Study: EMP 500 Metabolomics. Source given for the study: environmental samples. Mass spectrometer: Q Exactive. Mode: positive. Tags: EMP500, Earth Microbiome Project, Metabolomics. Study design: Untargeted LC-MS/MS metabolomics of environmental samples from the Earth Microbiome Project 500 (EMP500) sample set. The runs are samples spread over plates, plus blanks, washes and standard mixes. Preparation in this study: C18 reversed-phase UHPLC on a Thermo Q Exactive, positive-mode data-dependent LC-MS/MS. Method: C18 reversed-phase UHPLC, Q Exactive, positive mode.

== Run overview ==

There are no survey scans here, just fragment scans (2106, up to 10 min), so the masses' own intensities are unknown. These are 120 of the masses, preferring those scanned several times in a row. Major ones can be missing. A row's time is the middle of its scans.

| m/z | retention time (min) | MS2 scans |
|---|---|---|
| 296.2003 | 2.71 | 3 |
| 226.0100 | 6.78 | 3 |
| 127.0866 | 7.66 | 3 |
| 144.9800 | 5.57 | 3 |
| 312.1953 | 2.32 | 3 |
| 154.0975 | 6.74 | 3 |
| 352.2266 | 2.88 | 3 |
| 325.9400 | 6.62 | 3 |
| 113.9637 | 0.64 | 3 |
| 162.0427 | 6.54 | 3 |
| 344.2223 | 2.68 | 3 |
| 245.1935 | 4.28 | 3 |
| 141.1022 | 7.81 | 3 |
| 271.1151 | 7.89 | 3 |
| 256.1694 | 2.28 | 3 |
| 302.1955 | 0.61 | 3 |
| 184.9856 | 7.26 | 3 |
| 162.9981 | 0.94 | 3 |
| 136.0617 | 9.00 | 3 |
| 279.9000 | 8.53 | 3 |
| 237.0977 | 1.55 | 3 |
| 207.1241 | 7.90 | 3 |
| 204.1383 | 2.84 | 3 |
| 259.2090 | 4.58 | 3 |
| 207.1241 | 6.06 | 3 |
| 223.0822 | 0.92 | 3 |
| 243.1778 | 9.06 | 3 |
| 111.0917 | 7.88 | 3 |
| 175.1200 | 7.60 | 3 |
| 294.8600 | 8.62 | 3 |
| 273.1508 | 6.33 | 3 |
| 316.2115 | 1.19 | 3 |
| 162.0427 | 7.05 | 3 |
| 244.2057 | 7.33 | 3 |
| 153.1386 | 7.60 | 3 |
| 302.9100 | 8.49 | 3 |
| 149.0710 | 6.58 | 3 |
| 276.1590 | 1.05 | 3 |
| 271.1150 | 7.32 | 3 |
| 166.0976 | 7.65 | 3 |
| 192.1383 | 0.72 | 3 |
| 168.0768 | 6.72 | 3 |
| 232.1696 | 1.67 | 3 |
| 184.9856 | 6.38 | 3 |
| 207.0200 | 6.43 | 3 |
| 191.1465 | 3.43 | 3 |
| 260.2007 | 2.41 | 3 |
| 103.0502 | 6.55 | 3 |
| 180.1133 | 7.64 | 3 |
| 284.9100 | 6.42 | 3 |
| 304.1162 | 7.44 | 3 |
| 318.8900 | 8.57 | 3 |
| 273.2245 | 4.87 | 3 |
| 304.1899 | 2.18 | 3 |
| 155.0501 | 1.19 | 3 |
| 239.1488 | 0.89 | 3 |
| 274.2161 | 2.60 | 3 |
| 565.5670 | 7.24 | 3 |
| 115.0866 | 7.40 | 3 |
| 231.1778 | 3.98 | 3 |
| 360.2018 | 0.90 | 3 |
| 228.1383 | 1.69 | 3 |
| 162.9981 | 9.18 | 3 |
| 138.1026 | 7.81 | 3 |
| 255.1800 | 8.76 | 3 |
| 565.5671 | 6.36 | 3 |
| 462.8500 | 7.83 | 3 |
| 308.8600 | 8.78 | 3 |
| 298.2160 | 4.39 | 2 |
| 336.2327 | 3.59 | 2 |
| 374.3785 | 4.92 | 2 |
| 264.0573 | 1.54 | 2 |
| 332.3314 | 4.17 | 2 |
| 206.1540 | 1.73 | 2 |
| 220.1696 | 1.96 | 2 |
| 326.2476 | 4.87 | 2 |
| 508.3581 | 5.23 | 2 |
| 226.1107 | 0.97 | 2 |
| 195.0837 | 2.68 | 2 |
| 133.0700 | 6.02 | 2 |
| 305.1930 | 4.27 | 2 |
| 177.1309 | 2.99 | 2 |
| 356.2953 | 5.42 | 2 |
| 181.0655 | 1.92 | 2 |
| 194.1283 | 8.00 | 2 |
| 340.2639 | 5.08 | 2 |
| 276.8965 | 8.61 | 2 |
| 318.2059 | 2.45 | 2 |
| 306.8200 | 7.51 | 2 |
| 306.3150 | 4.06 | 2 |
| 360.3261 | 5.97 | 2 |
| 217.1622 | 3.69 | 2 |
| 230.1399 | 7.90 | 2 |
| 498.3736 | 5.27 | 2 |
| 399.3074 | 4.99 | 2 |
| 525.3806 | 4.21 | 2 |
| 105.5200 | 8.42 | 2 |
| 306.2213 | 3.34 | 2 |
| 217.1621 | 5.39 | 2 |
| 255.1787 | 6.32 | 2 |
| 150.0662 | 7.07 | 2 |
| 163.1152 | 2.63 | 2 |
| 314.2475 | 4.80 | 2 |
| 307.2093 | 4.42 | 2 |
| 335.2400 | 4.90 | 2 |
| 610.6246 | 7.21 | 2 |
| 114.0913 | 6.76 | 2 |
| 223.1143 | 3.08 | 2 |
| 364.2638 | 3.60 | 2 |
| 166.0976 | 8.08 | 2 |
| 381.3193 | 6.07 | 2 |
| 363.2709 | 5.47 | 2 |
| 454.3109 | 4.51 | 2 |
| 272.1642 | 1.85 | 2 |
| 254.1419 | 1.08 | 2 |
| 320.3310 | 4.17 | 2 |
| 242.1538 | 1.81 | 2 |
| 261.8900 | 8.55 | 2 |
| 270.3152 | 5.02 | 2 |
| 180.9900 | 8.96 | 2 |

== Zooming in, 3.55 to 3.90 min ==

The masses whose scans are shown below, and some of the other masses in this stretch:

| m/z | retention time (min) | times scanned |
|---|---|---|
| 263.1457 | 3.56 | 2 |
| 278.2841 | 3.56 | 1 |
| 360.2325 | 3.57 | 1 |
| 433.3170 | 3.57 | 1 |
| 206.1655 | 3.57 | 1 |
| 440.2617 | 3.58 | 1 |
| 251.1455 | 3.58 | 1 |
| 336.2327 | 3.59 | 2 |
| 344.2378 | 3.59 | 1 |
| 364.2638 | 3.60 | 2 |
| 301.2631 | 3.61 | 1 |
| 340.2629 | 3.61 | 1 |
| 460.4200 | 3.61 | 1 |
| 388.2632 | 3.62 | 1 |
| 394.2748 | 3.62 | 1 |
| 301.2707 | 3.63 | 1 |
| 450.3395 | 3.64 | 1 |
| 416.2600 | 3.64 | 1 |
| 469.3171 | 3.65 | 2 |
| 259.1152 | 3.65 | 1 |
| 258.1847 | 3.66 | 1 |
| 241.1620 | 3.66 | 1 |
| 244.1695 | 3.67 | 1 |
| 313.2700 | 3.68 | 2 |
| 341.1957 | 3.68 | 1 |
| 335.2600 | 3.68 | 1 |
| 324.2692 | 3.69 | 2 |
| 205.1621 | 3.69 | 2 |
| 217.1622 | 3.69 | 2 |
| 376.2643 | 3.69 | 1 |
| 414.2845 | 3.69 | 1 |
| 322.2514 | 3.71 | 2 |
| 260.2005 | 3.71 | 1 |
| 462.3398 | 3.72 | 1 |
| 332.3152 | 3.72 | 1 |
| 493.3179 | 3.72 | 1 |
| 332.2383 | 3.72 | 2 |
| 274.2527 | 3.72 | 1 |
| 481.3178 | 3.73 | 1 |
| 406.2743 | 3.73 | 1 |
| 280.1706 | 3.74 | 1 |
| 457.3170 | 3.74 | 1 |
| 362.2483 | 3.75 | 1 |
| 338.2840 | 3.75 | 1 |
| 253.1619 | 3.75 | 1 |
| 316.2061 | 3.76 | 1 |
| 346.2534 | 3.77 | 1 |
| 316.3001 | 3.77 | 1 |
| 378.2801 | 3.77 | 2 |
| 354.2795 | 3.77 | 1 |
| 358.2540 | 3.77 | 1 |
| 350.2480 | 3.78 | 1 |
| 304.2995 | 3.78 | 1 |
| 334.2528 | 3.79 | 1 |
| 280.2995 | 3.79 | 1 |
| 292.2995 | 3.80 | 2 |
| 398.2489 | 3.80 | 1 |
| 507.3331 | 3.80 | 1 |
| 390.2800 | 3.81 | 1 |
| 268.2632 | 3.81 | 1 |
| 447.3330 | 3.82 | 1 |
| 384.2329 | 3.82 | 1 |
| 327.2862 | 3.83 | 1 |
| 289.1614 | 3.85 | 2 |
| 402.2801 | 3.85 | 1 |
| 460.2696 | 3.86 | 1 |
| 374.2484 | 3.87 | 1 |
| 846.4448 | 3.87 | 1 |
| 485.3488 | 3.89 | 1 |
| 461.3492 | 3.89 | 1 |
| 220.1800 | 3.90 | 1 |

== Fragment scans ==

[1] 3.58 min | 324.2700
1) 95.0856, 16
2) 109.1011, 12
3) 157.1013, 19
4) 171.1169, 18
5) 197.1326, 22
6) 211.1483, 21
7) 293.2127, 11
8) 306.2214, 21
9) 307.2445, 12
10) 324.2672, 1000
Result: Losses from the precursor: NH3 to 307.2445. Fragments with one fitting formula: 171.1169 C13H15+, 157.1013 C12H13+, 109.1011 C8H13+, 95.0856 C7H11+. No confident formula. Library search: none.

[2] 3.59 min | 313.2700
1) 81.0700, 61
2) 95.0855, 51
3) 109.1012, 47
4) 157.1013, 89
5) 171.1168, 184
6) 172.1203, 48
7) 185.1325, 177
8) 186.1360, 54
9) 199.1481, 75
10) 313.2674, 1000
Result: Fragments with one fitting formula: 109.1012 C8H13+, 95.0855 C7H11+, 81.0700 C6H9+. No confident formula. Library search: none.

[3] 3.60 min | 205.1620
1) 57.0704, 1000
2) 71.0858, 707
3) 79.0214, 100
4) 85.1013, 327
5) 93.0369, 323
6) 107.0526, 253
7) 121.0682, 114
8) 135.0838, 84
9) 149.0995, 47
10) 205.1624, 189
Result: Likely formula C11H24OS ([M+H]+, ion C11H25OS+). Confidence 0.90.
Peak assignments: 57.0704 C4H9+; 71.0858 C5H11+; 79.0214 C2H7OS+; 85.1013 C6H13+; 93.0369 C3H9OS+; 107.0526 C4H11OS+ (C7H14 lost); 121.0682 C5H13OS+ (C6H12 lost); 135.0838 C6H15OS+ (C5H10 lost); 149.0995 C7H17OS+ (C4H8 lost); 205.1624 C11H25OS+ (precursor)

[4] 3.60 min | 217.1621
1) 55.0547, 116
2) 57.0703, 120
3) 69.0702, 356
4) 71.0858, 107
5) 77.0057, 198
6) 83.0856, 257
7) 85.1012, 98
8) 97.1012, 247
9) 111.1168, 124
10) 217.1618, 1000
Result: Likely formula C12H24OS ([M+H]+, ion C12H25OS+). Confidence 0.94.
Peak assignments: 55.0547 C4H7+; 57.0703 C4H9+; 69.0702 C5H9+; 71.0858 C5H11+; 77.0057 C2H5OS+; 83.0856 C6H11+; 85.1012 C6H13+; 97.1012 C7H13+; 111.1168 C8H15+; 217.1618 C12H25OS+ (precursor)
Chance of each structure for C12H24OS [M+H]+: CCCCCCCCCCCC=S=O (in silico) (10%); something else (90%)

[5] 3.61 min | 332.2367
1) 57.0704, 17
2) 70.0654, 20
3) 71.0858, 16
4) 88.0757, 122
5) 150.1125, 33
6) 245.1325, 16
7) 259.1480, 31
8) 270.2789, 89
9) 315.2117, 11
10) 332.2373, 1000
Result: Fragments with one fitting formula: 88.0757 C4H10NO+, 71.0858 C5H11+, 70.0654 C4H8N+, 57.0704 C4H9+. No confident formula. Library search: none.

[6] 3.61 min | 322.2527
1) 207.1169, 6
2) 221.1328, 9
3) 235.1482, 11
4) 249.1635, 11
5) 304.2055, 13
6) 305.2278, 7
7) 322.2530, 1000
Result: Best ion formula, uncertain: C23H32N+. Confidence 0.84.
Peak assignments: 207.1169 C16H15+; 221.1328 C17H17+; 235.1482 C18H19+ (C5H13N lost); 249.1635 C19H21+ (C4H11N lost); 305.2278 C23H29+ (NH3 lost); 322.2530 C23H32N+ (precursor)

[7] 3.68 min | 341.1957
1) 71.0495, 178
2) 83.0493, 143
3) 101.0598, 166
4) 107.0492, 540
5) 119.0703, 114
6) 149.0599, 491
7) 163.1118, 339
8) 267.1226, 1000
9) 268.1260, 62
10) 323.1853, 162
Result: Composition C18H29O6+; not identified further. Confidence 1.00. Likely class: Benzene and substituted derivatives.
Peak assignments: 71.0495 C4H7O+; 83.0493 C5H7O+; 101.0598 C5H9O2+; 107.0492 C7H7O+; 119.0703 C5H11O3+; 149.0599 C9H9O2+; 163.1118 C11H15O+; 267.1226 C14H19O5+ (C4H10O lost); 323.1853 C18H27O5+ (H2O lost)

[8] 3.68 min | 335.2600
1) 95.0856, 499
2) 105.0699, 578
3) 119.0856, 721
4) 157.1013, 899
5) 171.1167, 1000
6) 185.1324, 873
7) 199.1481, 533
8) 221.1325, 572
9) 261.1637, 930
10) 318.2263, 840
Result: Fragments with one fitting formula: 119.0856 C9H11+, 105.0699 C8H9+, 95.0856 C7H11+. No confident formula. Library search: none.

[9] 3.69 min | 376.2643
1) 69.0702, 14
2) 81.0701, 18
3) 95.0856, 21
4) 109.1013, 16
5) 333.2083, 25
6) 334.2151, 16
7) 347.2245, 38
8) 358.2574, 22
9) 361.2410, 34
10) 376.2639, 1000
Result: Best ion formula, uncertain: C26H34NO+. This ion alone may not settle the call. Confidence 0.75.
Peak assignments: 69.0702 C5H9+; 81.0701 C6H9+; 95.0856 C7H11+; 109.1013 C8H13+; 333.2083 C23H27NO+•; 334.2151 C23H28NO+ (C3H6 lost); 347.2245 C24H29NO+•; 361.2410 C25H31NO+•; 376.2639 C26H34NO+ (precursor)

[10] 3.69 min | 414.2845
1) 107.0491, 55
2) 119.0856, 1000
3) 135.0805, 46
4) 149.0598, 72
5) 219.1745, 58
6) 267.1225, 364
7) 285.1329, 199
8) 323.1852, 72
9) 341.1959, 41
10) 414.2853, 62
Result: [M+NH4]+ of C22H36O6; best candidate, uncertain: CC(C)(C)c1cc(CCC(=O)OCC(CO)(CO)CO)cc(C(C)(C)C)c1O. Confidence 0.64.
Peak assignments: 107.0491 C7H7O+; 119.0856 C9H11+; 135.0805 C9H11O+; 149.0598 C9H9O2+; 219.1745 C15H23O+; 285.1329 C14H21O6+; 341.1959 C18H29O6+ (C4H11N lost); 414.2853 C22H40NO6+ (precursor)
Chance of each structure for C22H36O6 [M+NH4]+: CC(C)(C)c1cc(CCC(=O)OCC(CO)(CO)CO)cc(C(C)(C)C)c1O (64%); something else (36%)

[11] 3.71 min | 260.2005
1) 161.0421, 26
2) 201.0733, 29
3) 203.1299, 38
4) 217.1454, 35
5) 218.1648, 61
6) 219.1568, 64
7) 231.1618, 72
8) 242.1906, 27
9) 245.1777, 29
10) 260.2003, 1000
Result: Likely formula C17H25NO ([M+H]+, ion C17H26NO+). Confidence 0.81.
Peak assignments: 203.1299 C13H17NO+•; 217.1454 C14H19NO+•; 231.1618 C15H21NO+•; 242.1906 C17H24N+ (H2O lost); 245.1777 C16H23NO+•; 260.2003 C17H26NO+ (precursor)

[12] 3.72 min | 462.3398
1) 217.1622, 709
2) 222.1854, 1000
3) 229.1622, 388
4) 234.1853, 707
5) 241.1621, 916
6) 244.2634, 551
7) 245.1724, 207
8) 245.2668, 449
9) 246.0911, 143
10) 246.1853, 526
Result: Best ion formula, uncertain: C28H48NO2S+. Confidence 0.51.
Peak assignments: 217.1622 C12H25OS+; 222.1854 C14H24NO+; 229.1622 C13H25OS+; 234.1853 C15H24NO+; 241.1621 C14H25OS+; 244.2634 C15H34NO+; 246.1853 C16H24NO+

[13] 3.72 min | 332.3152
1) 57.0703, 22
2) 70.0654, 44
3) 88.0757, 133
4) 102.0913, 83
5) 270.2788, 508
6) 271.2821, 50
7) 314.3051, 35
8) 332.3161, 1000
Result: Likely formula C19H41NO3 ([M+H]+, ion C19H42NO3+). Confidence 0.91. Likely class: Organonitrogen compounds.
Peak assignments: 57.0703 C4H9+; 70.0654 C4H8N+; 88.0757 C4H10NO+; 102.0913 C5H12NO+; 270.2788 C17H36NO+ (C2H6O2 lost); 314.3051 C19H40NO2+ (H2O lost); 332.3161 C19H42NO3+ (precursor)
Chance of each structure for C19H41NO3 [M+H]+: CCCCCCCCCCCCCN(CCO)CCOCCO (in silico) (20%); something else (80%)

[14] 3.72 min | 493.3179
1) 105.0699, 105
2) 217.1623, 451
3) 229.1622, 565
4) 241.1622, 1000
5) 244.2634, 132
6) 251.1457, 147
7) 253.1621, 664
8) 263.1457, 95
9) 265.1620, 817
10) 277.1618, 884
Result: Fragments with one fitting formula: 105.0699 C8H9+. No confident formula. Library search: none.

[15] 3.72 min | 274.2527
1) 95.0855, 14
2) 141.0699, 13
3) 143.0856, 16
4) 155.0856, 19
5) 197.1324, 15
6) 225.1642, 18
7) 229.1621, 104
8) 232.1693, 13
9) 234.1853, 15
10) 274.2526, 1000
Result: Best ion formula, uncertain: C19H32N+.

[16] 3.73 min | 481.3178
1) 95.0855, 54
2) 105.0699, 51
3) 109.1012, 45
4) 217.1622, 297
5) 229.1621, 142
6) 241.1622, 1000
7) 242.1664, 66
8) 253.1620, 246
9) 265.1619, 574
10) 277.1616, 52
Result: The ion at 241.1622 would be the monomer if this is a proton-bound dimer. Fragments with one fitting formula: 105.0699 C8H9+, 95.0855 C7H11+. No confident formula. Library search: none.

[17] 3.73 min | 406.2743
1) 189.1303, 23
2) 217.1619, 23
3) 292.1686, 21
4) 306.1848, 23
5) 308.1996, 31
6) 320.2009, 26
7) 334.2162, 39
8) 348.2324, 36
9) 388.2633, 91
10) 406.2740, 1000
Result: Best ion formula, uncertain: C27H36NO2+. Confidence 0.80.
Peak assignments: 292.1686 C20H22NO+; 306.1848 C21H24NO+; 308.1996 C21H26NO+ (C6H10O lost); 320.2009 C22H26NO+ (C5H10O lost); 334.2162 C23H28NO+ (C4H8O lost); 348.2324 C24H30NO+ (C3H6O lost); 388.2633 C27H34NO+ (H2O lost); 406.2740 C27H36NO2+ (precursor)

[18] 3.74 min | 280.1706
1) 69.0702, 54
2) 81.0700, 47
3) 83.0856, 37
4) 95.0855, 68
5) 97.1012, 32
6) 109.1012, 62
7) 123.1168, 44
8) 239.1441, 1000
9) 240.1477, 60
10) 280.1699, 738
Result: Best ion formula, uncertain: C19H22NO+. Confidence 0.80.
Peak assignments: 69.0702 C5H9+; 81.0700 C6H9+; 95.0855 C7H11+; 109.1012 C8H13+; 123.1168 C9H15+; 239.1441 C17H19O+ (C2H3N lost); 280.1699 C19H22NO+ (precursor)

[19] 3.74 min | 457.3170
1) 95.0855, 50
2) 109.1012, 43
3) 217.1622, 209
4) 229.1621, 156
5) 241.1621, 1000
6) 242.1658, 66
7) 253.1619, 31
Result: Best ion formula, uncertain: C26H49O2S2+. This ion alone may not settle the call. Confidence 0.74.
Peak assignments: 95.0855 C7H11+; 109.1012 C8H13+; 217.1622 C12H25OS+; 229.1621 C13H25OS+; 241.1621 C14H25OS+

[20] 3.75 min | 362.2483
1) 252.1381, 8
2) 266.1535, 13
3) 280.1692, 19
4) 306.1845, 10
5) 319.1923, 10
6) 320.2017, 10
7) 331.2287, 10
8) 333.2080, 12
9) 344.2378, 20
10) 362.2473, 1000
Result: Composition C25H32NO+; not identified further. Confidence 0.95.
Peak assignments: 252.1381 C17H18NO+; 266.1535 C18H20NO+ (C7H12 lost); 280.1692 C19H22NO+ (C6H10 lost); 306.1845 C21H24NO+ (C4H8 lost); 319.1923 C22H25NO+•; 320.2017 C22H26NO+ (C3H6 lost); 331.2287 C24H29N+•; 333.2080 C23H27NO+•; 344.2378 C25H30N+ (H2O lost); 362.2473 C25H32NO+ (precursor)

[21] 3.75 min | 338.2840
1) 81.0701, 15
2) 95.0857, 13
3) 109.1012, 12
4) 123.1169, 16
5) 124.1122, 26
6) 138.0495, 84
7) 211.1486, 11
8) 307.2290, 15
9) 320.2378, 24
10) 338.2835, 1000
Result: Fragments with one fitting formula: 124.1122 C8H14N+, 123.1169 C9H15+, 109.1012 C8H13+, 95.0857 C7H11+, 81.0701 C6H9+. No confident formula. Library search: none.

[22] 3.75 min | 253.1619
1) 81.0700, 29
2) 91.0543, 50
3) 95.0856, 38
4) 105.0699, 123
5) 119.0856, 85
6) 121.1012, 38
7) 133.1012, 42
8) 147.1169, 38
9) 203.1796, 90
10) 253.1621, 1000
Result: Best ion formula, uncertain: C15H25OS+. Confidence 0.58.
Peak assignments: 81.0700 C6H9+; 91.0543 C7H7+; 95.0856 C7H11+; 105.0699 C8H9+; 119.0856 C9H11+; 121.1012 C9H13+; 133.1012 C10H13+; 147.1169 C11H15+; 203.1796 C15H23+ (H2OS lost); 253.1621 C15H25OS+ (precursor)

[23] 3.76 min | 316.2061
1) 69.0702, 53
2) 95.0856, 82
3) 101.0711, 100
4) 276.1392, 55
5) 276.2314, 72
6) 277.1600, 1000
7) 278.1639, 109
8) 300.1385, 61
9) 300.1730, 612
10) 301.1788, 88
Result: Fragments with one fitting formula: 101.0711 C4H9N2O+, 95.0856 C7H11+, 69.0702 C5H9+. Tentative formulas, best first: C15H30N3O2S+, score 0.08. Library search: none.

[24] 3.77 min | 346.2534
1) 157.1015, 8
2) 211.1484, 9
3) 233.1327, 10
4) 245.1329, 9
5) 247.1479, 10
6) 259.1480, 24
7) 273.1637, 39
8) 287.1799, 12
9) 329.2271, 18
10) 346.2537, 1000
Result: Best ion formula, uncertain: C25H32N+. Confidence 0.79.
Peak assignments: 157.1015 C12H13+; 211.1484 C16H19+; 233.1327 C18H17+; 245.1329 C19H17+; 247.1479 C19H19+ (C6H13N lost); 259.1480 C20H19+ (C5H13N lost); 273.1637 C21H21+ (C4H11N lost); 287.1799 C22H23+ (C3H9N lost); 329.2271 C25H29+ (NH3 lost); 346.2537 C25H32N+ (precursor)

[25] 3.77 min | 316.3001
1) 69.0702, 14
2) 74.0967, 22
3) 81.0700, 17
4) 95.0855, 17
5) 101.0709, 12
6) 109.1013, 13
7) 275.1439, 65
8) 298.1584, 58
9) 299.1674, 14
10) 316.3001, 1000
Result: Fragments with one fitting formula: 109.1013 C8H13+, 101.0709 C4H9N2O+, 95.0855 C7H11+, 81.0700 C6H9+, 74.0967 C4H12N+, 69.0702 C5H9+. No confident formula. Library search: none.

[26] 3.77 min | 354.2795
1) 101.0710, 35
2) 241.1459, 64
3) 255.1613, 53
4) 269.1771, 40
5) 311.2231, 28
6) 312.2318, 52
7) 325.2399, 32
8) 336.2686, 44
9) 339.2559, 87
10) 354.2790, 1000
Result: Likely formula C24H35NO ([M+H]+, ion C24H36NO+). Confidence 0.72.
Peak assignments: 241.1459 C16H19NO+•; 255.1613 C17H21NO+•; 269.1771 C18H23NO+•; 311.2231 C21H29NO+•; 312.2318 C21H30NO+ (C3H6 lost); 325.2399 C22H31NO+•; 336.2686 C24H34N+ (H2O lost); 339.2559 C23H33NO+•; 354.2790 C24H36NO+ (precursor)

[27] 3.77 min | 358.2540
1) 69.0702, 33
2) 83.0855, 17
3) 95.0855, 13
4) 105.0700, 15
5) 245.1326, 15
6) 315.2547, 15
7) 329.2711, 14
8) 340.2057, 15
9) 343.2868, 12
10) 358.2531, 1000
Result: Fragments with one fitting formula: 105.0700 C8H9+, 95.0855 C7H11+, 83.0855 C6H11+, 69.0702 C5H9+. Tentative formulas, best first: C26H32N+, score 0.26. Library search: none.

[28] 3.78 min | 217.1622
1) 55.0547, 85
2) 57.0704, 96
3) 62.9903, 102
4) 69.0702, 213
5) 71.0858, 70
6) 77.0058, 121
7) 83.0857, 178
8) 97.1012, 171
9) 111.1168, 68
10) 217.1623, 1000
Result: Likely formula C12H24OS ([M+H]+, ion C12H25OS+). Confidence 0.94.
Peak assignments: 55.0547 C4H7+; 57.0704 C4H9+; 62.9903 CH3OS+; 69.0702 C5H9+; 71.0858 C5H11+; 77.0058 C2H5OS+; 83.0857 C6H11+; 97.1012 C7H13+; 111.1168 C8H15+; 217.1623 C12H25OS+ (precursor)
Chance of each structure for C12H24OS [M+H]+: CCCCCCCCCCCC=S=O (in silico) (10%); something else (90%)

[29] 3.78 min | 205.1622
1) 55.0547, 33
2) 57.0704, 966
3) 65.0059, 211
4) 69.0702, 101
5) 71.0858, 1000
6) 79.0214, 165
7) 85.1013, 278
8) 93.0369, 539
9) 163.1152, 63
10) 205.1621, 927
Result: Likely formula C11H24OS ([M+H]+, ion C11H25OS+). Confidence 0.90.
Peak assignments: 57.0704 C4H9+; 65.0059 CH5OS+; 69.0702 C5H9+; 71.0858 C5H11+; 79.0214 C2H7OS+; 85.1013 C6H13+; 93.0369 C3H9OS+; 163.1152 C8H19OS+ (C3H6 lost); 205.1621 C11H25OS+ (precursor)

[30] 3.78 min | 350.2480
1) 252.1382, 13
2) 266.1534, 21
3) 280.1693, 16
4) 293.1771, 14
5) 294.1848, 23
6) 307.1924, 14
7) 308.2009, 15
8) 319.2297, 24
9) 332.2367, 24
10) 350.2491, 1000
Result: Likely formula C24H31NO ([M+H]+, ion C24H32NO+). Confidence 0.85.
Peak assignments: 252.1382 C17H18NO+ (C7H14 lost); 266.1534 C18H20NO+ (C6H12 lost); 280.1693 C19H22NO+ (C5H10 lost); 293.1771 C20H23NO+•; 294.1848 C20H24NO+ (C4H8 lost); 307.1924 C21H25NO+•; 308.2009 C21H26NO+ (C3H6 lost); 319.2297 C23H29N+•; 332.2367 C24H30N+ (H2O lost); 350.2491 C24H32NO+ (precursor)

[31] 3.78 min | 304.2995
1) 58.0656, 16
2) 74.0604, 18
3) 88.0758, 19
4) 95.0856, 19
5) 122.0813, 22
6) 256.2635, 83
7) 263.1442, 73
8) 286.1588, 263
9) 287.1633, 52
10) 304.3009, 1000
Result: Composition C21H38N+; not identified further. This scan alone may not settle the call.

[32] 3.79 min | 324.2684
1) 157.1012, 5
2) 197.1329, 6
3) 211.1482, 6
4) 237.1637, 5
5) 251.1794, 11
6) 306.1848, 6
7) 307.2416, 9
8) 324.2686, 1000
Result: Best ion formula, uncertain: C23H34N+. Confidence 0.85.
Peak assignments: 157.1012 C12H13+; 197.1329 C15H17+; 211.1482 C16H19+; 237.1637 C18H21+ (C5H13N lost); 251.1794 C19H23+ (C4H11N lost); 307.2416 C23H31+ (NH3 lost); 324.2686 C23H34N+ (precursor)

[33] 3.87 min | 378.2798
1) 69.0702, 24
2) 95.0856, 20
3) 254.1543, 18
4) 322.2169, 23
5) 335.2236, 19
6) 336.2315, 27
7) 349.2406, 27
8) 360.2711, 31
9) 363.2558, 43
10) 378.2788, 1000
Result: Losses from the precursor: C3H6 to 336.2315, C4H8 to 322.2169. Fragments with one fitting formula: 95.0856 C7H11+, 69.0702 C5H9+. No confident formula. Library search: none.

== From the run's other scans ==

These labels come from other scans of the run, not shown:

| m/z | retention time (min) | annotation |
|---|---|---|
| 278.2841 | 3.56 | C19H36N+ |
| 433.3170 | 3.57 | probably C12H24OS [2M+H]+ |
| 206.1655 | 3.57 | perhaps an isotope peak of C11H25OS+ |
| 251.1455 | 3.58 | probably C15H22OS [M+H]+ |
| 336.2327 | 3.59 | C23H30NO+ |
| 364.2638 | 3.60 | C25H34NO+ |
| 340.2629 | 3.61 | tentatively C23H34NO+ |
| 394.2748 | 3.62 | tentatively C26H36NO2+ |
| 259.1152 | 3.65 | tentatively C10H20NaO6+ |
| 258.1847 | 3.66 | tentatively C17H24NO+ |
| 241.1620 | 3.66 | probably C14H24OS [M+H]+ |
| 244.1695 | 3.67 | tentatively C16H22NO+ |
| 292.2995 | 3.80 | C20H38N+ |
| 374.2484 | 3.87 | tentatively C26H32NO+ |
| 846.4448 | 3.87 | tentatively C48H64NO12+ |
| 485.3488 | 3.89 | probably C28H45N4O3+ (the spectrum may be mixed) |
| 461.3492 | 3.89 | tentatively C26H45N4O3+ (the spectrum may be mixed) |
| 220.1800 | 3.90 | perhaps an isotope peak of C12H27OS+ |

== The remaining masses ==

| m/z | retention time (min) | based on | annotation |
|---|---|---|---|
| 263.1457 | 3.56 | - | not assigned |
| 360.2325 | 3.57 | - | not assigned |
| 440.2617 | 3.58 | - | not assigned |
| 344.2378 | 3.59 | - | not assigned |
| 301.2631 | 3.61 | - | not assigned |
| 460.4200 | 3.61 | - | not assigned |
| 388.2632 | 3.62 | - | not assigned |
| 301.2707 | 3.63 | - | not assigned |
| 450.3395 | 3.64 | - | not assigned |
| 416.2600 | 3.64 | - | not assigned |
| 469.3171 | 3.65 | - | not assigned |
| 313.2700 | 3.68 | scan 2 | not assigned |
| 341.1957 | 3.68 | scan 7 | C18H29O6+ |
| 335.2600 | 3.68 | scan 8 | not assigned |
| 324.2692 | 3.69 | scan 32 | tentatively C23H34N+ |
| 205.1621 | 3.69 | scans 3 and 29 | probably C11H24OS [M+H]+ |
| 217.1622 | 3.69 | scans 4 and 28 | probably C12H24OS [M+H]+ |
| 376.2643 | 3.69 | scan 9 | tentatively C26H34NO+ |
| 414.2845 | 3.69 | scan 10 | tentatively CC(C)(C)c1cc(CCC(=O)OCC(CO)(CO)CO)cc(C(C)(C)C)c1O, C22H36O6 [M+NH4]+, usually a lab contaminant |
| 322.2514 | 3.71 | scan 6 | tentatively C23H32N+ |
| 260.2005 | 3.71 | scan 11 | probably C17H25NO [M+H]+ |
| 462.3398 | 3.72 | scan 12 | tentatively C28H48NO2S+ |
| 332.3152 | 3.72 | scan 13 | probably C19H41NO3 [M+H]+ |
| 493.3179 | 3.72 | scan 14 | not assigned |
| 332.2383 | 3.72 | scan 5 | not assigned |
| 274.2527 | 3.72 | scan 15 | tentatively C19H32N+ |
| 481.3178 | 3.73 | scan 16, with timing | probably [2M+H]+ of the molecule that gives 241.1620 (C14H24OS) |
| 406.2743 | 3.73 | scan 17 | tentatively C27H36NO2+ |
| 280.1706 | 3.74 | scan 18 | tentatively C19H22NO+ |
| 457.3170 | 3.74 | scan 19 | tentatively C26H49O2S2+ |
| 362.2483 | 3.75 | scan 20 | C25H32NO+ |
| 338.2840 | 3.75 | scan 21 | not assigned |
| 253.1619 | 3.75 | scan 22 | tentatively C15H25OS+ |
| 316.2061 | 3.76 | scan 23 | not assigned |
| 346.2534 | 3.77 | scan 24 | tentatively C25H32N+ |
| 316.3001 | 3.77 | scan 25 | not assigned |
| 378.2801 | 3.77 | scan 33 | not assigned |
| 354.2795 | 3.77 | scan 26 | probably C24H35NO [M+H]+ |
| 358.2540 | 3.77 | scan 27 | not assigned |
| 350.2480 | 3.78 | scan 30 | probably C24H31NO [M+H]+ |
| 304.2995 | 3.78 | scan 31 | probably C21H38N+ |
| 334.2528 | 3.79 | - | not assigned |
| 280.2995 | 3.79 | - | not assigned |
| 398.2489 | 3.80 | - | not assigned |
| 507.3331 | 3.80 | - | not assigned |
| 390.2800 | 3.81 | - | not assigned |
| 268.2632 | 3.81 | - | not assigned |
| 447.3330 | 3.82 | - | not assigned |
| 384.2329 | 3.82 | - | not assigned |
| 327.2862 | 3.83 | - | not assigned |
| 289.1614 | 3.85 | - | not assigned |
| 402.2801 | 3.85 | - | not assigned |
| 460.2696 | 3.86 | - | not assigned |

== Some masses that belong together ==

- At 3.66 min, 2 masses probably come from one molecule, C14H24OS: 241.1620 [M+H]+ and 481.3178 [2M+H]+.